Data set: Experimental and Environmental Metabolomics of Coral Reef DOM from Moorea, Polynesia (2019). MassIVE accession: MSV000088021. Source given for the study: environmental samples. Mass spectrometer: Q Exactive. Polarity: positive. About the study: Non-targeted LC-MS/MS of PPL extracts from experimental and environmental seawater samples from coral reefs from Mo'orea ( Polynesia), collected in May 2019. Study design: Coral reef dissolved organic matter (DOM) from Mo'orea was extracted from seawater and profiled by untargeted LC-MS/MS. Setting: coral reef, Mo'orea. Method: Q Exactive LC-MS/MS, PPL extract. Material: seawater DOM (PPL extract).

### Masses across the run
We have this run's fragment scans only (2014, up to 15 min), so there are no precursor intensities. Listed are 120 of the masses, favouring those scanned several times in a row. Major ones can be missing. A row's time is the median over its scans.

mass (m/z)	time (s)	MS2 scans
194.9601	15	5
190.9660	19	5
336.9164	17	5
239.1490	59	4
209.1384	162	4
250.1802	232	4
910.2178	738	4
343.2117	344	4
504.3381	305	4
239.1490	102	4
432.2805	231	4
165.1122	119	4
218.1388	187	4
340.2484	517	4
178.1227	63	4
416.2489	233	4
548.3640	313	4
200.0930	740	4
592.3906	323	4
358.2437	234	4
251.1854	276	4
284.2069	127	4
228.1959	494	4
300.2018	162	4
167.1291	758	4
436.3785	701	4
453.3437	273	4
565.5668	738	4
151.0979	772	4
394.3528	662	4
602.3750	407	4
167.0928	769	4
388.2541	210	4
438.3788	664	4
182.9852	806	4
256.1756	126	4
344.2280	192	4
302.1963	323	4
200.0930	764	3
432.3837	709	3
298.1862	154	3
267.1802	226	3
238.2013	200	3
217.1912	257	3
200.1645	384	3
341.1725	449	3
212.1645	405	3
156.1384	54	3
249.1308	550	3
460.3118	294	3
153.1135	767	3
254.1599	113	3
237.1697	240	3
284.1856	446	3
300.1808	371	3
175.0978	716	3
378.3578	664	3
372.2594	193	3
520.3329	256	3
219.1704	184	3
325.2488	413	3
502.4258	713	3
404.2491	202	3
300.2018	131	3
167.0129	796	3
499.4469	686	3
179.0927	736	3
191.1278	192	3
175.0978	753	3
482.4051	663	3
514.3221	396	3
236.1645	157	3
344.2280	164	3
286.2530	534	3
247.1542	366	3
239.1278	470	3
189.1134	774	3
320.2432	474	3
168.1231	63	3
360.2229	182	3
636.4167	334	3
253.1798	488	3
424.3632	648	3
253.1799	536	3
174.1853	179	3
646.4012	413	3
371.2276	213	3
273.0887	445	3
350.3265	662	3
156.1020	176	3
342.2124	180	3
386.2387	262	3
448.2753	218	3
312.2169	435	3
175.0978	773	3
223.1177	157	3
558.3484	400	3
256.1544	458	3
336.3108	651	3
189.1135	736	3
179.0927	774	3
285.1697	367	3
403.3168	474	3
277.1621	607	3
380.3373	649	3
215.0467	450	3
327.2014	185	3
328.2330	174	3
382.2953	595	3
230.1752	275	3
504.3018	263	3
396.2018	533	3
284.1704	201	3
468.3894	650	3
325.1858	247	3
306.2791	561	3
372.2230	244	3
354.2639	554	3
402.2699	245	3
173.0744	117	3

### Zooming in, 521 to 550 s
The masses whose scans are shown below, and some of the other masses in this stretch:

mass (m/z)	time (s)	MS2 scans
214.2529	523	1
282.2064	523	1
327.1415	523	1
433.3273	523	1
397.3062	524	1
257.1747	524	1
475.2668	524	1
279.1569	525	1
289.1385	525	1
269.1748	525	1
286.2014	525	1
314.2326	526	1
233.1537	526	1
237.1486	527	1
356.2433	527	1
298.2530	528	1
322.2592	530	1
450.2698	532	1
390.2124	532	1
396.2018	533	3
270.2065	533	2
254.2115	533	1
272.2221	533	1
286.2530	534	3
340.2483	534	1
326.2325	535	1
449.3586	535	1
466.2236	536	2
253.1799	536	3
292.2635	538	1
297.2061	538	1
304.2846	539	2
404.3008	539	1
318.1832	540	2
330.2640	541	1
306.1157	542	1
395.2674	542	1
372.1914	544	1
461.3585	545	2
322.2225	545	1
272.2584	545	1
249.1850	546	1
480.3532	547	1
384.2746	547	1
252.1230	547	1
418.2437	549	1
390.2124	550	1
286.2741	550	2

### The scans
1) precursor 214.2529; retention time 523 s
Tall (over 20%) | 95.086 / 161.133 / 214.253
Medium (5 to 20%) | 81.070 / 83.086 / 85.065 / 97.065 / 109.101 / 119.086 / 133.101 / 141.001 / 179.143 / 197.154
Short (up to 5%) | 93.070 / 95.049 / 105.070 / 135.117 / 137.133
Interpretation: Ion formula probably C14H32N+.

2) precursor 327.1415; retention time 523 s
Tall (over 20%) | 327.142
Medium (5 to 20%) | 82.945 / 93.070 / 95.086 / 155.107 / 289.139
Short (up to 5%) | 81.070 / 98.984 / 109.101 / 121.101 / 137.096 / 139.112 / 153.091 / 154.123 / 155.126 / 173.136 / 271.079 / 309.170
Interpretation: C14H24NaO7+; most likely C14H24O7 as [M+Na]+. No structure assigned. Confidence 0.92. Likely class: Carboxylic acids and derivatives. This ion alone may not settle the call.
Assigned peaks: 327.142: precursor; 271.079: C10H16NaO7+ (C4H8 lost); 155.107: C9H15O2+; 153.091: C9H13O2+; 139.112: C9H15O+; 137.096: C9H13O+; 121.101: C9H13+; 109.101: C8H13+; 95.086: C7H11+; 93.070: C7H9+; 81.070: C6H9+

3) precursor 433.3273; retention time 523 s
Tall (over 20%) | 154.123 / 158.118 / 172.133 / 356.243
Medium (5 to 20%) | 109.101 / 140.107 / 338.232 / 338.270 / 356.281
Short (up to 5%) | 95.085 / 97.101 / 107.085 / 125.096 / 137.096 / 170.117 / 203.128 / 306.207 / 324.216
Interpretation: Ion formula probably C22H45N2O6+. This ion alone may not settle the call. Confidence 0.87.
Assigned peaks: 356.243: C19H34NO5+; 338.270: C20H36NO3+; 338.232: C19H32NO4+; 172.133: C9H18NO2+; 158.118: C8H16NO2+; 154.123: C9H16NO+; 140.107: C8H14NO+; 109.101: C8H13+; 95.085: C7H11+

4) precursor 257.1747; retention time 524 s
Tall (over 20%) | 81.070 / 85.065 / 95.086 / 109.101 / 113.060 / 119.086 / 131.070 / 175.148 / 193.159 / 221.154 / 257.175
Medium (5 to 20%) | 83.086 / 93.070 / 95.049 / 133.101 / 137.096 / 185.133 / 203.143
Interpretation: A weak lead: FA 14:2;O2, C14H24O4, [M+H]+. Confidence 0.65.
Assigned peaks: 257.175: precursor; 221.154: C14H21O2+ (2 H2O lost); 203.143: C14H19O+ (3 H2O lost); 193.159: C13H21O+ (CH2O2 + H2O lost); 185.133: C14H17+; 175.148: C13H19+; 137.096: C9H13O+; 133.101: C10H13+; 131.070: C6H11O3+; 119.086: C9H11+; 113.060: C6H9O2+; 109.101: C8H13+; 95.086: C7H11+; 95.049: C6H7O+; 93.070: C7H9+; 85.065: C5H9O+; 83.086: C6H11+; 81.070: C6H9+

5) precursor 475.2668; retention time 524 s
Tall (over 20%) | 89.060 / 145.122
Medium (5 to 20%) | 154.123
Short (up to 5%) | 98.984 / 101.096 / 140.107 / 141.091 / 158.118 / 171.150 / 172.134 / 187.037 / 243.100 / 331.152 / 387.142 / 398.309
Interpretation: The ion is C20H44O10P+. Confidence 0.96. Likely class: Organic phosphoric acids and derivatives.
Assigned peaks: 145.122: C8H17O2+; 98.984: H4O4P+; 89.060: C4H9O2+

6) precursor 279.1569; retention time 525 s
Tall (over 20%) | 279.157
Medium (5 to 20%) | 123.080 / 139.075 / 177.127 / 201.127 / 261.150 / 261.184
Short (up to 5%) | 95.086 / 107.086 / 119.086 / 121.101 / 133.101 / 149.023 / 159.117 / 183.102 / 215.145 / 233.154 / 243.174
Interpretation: Elutes with scan 4, and the two masses fit one molecule, C14H24O4, as [M+H]+ there and [M+Na]+ here. So this ion is probably C14H24NaO4+.
Assigned peaks: 279.157: precursor; 201.127: C14H17O+; 183.102: C10H15O3+ (C4H9NaO lost); 177.127: C12H17O+; 159.117: C12H15+; 139.075: C8H11O2+; 133.101: C10H13+; 123.080: C8H11O+; 121.101: C9H13+; 119.086: C9H11+; 107.086: C8H11+; 95.086: C7H11+

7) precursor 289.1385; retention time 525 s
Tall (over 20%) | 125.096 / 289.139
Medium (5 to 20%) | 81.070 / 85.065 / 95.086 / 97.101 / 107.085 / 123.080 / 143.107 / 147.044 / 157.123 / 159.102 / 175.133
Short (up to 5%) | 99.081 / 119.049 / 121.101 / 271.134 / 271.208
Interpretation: Small ions: 159.102 C8H15O3+, 157.123 C9H17O2+, 143.107 C8H15O2+, 125.096 C8H13O+, 123.080 C8H11O+, 121.101 C9H13+, 107.085 C8H11+, 99.081 C6H11O+, 97.101 C7H13+, 95.086 C7H11+, 85.065 C5H9O+, 81.070 C6H9+.

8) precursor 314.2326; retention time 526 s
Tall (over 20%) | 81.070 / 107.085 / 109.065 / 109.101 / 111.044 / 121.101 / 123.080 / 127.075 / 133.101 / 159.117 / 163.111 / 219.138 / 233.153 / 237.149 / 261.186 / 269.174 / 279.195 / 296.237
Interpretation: C17H32NO4+; most likely C17H28O4 as [M+NH4]+. No structure assigned. Confidence 0.90.
Assigned peaks: 279.195: C17H27O3+ (H2O + NH3 lost); 269.174: C15H25O4+ (C2H7N lost); 261.186: C17H25O2+ (2 H2O + NH3 lost); 237.149: C14H21O3+; 233.153: C15H21O2+; 219.138: C14H19O2+; 163.111: C11H15O+; 159.117: C12H15+; 133.101: C10H13+; 127.075: C7H11O2+; 123.080: C8H11O+; 121.101: C9H13+; 111.044: C6H7O2+; 109.101: C8H13+; 109.065: C7H9O+; 107.085: C8H11+; 81.070: C6H9+

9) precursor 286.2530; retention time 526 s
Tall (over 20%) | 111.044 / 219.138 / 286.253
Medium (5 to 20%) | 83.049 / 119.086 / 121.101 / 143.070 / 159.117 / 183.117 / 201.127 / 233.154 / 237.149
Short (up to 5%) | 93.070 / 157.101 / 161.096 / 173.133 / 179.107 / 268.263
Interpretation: The ion is C20H32N+. A better scan would help confirm this. Some main peaks are unassigned, so the spectrum may be mixed.

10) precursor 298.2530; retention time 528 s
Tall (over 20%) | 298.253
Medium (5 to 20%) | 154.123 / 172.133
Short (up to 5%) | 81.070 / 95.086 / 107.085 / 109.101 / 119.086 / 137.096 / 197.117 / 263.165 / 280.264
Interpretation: Small ions: 119.086 C9H11+, 109.101 C8H13+, 95.086 C7H11+, 81.070 C6H9+.

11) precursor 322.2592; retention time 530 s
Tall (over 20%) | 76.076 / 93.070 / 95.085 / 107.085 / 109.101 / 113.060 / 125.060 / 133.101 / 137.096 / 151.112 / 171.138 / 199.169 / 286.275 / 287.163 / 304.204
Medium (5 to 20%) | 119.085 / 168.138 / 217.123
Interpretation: Small ions: 119.085 C9H11+, 113.060 C6H9O2+, 109.101 C8H13+, 107.085 C8H11+, 95.085 C7H11+, 93.070 C7H9+, 76.076 C3H10NO+.

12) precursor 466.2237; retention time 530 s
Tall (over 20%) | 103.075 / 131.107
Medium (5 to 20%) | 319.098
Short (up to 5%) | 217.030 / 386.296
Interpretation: Ranked ion formulas (unconfirmed): C22H37NNaO6S+ 0.13. Small ions: 131.107 C7H15O2+, 103.075 C5H11O2+.

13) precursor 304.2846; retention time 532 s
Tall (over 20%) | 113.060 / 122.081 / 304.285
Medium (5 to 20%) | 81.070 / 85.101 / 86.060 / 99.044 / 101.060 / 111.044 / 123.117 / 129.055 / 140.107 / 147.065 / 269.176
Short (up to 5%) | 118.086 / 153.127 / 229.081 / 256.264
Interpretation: Ion formula probably C17H38NO3+. Confidence 0.55.
Assigned peaks: 304.285: precursor; 256.264: C16H34NO+ (CH4O2 lost); 153.127: C10H17O+; 140.107: C8H14NO+; 123.117: C9H15+; 122.081: C4H12NO3+; 118.086: C5H12NO2+; 113.060: C6H9O2+; 101.060: C5H9O2+; 99.044: C5H7O2+; 86.060: C4H8NO+; 85.101: C6H13+; 81.070: C6H9+
Possible structures for C17H37NO3 [M+H]+ (probability): N,N-bis(2-hydroxyethyl)tridecan-1-amine oxide, CCCCCCCCCCCCC[N+]([O-])(CCO)CCO, p=0.44; not listed, p=0.56

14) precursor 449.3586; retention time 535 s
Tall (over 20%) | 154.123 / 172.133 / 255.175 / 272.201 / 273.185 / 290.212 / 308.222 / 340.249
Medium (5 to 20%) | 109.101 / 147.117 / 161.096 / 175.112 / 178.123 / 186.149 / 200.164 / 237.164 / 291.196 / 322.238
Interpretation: Small ions: 172.133 C9H18NO2+, 154.123 C9H16NO+, 147.117 C11H15+, 109.101 C8H13+.

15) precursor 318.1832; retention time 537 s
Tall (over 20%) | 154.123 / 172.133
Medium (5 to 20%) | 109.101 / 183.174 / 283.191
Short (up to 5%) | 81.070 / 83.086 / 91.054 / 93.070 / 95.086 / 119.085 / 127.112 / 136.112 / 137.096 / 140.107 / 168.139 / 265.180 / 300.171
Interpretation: Ranked ion formulas (unconfirmed): C16H29ClNO3+ 0.12. Small ions: 172.133 C9H18NO2+, 154.123 C9H16NO+, 109.101 C8H13+.

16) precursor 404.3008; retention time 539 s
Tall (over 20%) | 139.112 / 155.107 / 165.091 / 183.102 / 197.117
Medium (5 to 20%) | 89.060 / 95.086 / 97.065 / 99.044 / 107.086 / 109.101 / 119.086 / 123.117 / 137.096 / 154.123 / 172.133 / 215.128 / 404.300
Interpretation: C21H42NO6+; most likely C21H38O6 as [M+NH4]+. No structure assigned. Confidence 0.83.
Assigned peaks: 404.300: precursor; 215.128: C11H19O4+; 197.117: C11H17O3+; 183.102: C10H15O3+; 172.133: C9H18NO2+; 165.091: C10H13O2+; 155.107: C9H15O2+; 154.123: C9H16NO+; 139.112: C9H15O+; 137.096: C9H13O+; 123.117: C9H15+; 119.086: C9H11+; 109.101: C8H13+; 107.086: C8H11+; 99.044: C5H7O2+; 97.065: C6H9O+; 95.086: C7H11+

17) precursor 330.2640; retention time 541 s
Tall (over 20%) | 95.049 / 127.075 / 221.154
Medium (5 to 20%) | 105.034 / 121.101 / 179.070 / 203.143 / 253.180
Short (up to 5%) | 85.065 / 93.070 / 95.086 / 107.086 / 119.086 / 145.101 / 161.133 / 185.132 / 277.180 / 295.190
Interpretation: C18H36NO4+; most likely C18H32O4 as [M+NH4]+. No structure assigned. Confidence 0.90.
Assigned peaks: 253.180: C15H25O3+; 127.075: C7H11O2+; 121.101: C9H13+; 105.034: C7H5O+; 95.049: C6H7O+

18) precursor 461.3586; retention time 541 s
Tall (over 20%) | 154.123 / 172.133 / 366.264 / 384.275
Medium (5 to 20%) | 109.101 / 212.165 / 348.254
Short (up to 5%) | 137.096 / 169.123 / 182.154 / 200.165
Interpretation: Ion formula probably C24H49N2O6+. Confidence 0.65.
Assigned peaks: 384.275: C21H38NO5+; 366.264: C21H36NO4+; 348.254: C21H34NO3+; 212.165: C12H22NO2+; 172.133: C9H18NO2+; 154.123: C9H16NO+; 109.101: C8H13+

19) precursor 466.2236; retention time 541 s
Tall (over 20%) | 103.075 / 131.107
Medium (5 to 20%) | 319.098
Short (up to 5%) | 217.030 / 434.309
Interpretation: Ranked ion formulas (unconfirmed): C27H32NO6+ 0.14; C22H37NNaO6S+ 0.11. Small ions: 131.107 C7H15O2+, 103.075 C5H11O2+.

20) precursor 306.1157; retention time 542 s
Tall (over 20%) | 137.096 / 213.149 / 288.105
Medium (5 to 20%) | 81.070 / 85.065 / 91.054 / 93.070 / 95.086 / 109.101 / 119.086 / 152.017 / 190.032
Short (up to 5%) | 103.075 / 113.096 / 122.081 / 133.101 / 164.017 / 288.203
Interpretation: Ion formula probably C16H20NO3S+. Confidence 0.57.
Assigned peaks: 288.105: C16H18NO2S+ (H2O lost); 190.032: C10H8NOS+; 164.017: C8H6NOS+; 152.017: C7H6NOS+; 137.096: C9H13O+; 122.081: C4H12NO3+; 119.086: C9H11+; 113.096: C7H13O+; 109.101: C8H13+; 103.075: C5H11O2+; 95.086: C7H11+; 93.070: C7H9+; 91.054: C7H7+; 85.065: C5H9O+; 81.070: C6H9+

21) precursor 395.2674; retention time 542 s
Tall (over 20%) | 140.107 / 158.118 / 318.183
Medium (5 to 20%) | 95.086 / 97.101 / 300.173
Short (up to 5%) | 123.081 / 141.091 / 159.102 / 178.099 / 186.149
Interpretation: Small ions: 158.118 C8H16NO2+, 140.107 C8H14NO+, 97.101 C7H13+, 95.086 C7H11+.

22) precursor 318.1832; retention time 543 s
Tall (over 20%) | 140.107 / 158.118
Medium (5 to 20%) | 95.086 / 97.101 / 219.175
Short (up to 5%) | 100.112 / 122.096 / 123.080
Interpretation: Small ions: 158.118 C8H16NO2+, 140.107 C8H14NO+, 97.101 C7H13+, 95.086 C7H11+.

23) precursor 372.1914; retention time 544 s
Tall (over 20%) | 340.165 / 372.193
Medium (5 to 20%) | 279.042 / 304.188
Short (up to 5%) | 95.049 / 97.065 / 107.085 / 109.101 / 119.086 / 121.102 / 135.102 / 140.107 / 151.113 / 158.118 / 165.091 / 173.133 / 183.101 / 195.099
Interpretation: Ranked ion formulas (unconfirmed): C20H26N3O4+ 0.29. Neutral losses: CH4O to 340.165. Small ions: 107.085 C8H11+, 95.049 C6H7O+.

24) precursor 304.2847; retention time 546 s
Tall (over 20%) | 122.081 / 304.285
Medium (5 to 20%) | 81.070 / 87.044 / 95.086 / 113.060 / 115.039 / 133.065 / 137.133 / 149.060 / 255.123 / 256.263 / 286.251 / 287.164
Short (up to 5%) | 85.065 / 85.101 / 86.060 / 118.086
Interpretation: The ion is C17H38NO3+. A better scan would help confirm this. Confidence 0.92.
Assigned peaks: 304.285: precursor; 256.263: C16H34NO+ (CH4O2 lost); 137.133: C10H17+; 122.081: C4H12NO3+; 118.086: C5H12NO2+; 113.060: C6H9O2+; 95.086: C7H11+; 87.044: C4H7O2+; 86.060: C4H8NO+; 85.101: C6H13+; 85.065: C5H9O+; 81.070: C6H9+
Possible structures for C17H37NO3 [M+H]+ (probability): N,N-bis(2-hydroxyethyl)tridecan-1-amine oxide, CCCCCCCCCCCCC[N+]([O-])(CCO)CCO, p=0.20; not listed, p=0.80

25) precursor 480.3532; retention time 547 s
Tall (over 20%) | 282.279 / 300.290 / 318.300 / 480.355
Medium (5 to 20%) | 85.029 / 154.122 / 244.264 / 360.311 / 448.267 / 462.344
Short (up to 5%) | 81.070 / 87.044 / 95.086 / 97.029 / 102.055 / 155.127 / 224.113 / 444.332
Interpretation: The ion is C24H50NO8+. Confidence 0.99.
Assigned peaks: 480.355: precursor; 462.344: C24H48NO7+ (H2O lost); 360.311: C20H42NO4+; 318.300: C18H40NO3+; 300.290: C18H38NO2+; 282.279: C18H36NO+; 244.264: C15H34NO+; 154.122: C9H16NO+; 102.055: C4H8NO2+; 95.086: C7H11+; 87.044: C4H7O2+; 85.029: C4H5O2+

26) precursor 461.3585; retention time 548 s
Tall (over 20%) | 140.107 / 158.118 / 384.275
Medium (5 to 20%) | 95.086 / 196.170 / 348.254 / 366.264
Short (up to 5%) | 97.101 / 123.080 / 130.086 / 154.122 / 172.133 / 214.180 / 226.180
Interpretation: Ranked ion formulas (unconfirmed): C24H49N2O6+ 0.73. If C24H49N2O6+: fragment formulas: 384.275 C21H38NO5+, 366.264 C21H36NO4+, 348.254 C21H34NO3+, 214.180 C12H24NO2+, 196.170 C12H22NO+, 158.118 C8H16NO2+, 140.107 C8H14NO+, 97.101 C7H13+, 95.086 C7H11+.

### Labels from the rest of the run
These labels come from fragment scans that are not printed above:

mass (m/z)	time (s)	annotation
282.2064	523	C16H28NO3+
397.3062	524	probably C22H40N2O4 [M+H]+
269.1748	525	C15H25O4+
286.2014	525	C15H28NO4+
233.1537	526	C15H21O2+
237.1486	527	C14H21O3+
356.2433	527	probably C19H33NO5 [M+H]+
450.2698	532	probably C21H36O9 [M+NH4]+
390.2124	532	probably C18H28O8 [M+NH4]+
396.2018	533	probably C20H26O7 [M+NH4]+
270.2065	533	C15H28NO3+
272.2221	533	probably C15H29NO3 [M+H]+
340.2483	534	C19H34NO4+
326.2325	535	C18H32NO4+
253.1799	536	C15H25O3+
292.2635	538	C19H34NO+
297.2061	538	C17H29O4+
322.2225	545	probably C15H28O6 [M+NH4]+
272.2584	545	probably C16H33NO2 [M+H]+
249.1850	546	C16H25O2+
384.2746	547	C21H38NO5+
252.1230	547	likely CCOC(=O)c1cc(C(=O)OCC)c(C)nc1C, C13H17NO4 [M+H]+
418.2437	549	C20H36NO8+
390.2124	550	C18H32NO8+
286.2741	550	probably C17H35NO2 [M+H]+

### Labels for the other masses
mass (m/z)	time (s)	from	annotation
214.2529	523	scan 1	tentatively C14H32N+
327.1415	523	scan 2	probably C14H24O7 [M+Na]+
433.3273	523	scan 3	tentatively C22H45N2O6+
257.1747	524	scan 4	tentatively FA 14:2;O2, C14H24O4 [M+H]+
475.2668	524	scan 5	C20H44O10P+
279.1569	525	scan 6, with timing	probably [M+Na]+ of the molecule that gives 257.1747 (tentatively FA 14:2;O2)
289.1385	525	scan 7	unknown
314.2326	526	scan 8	probably C17H28O4 [M+NH4]+
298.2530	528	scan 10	unknown
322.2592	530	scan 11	unknown
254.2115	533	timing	probably [M+H-H2O]+ of the molecule that gives 272.2221 (C15H29NO3)
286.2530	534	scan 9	probably C20H32N+ (the spectrum may be mixed)
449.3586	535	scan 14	unknown
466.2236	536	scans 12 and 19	unknown
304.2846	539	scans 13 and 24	tentatively C17H38NO3+
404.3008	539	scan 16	probably C21H38O6 [M+NH4]+
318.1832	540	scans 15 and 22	unknown
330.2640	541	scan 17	probably C18H32O4 [M+NH4]+
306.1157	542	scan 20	tentatively C16H20NO3S+
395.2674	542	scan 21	unknown
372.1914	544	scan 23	unknown
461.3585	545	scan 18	tentatively C24H49N2O6+
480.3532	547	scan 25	C24H50NO8+

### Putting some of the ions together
- At 524 s, 2 masses probably come from one molecule, tentatively FA 14:2;O2 (C14H24O4): 257.1747 [M+H]+ and 279.1569 [M+Na]+.
- At 533 s, 2 masses probably come from one molecule, C15H29NO3: 272.2221 [M+H]+ and 254.2115 [M+H-H2O]+.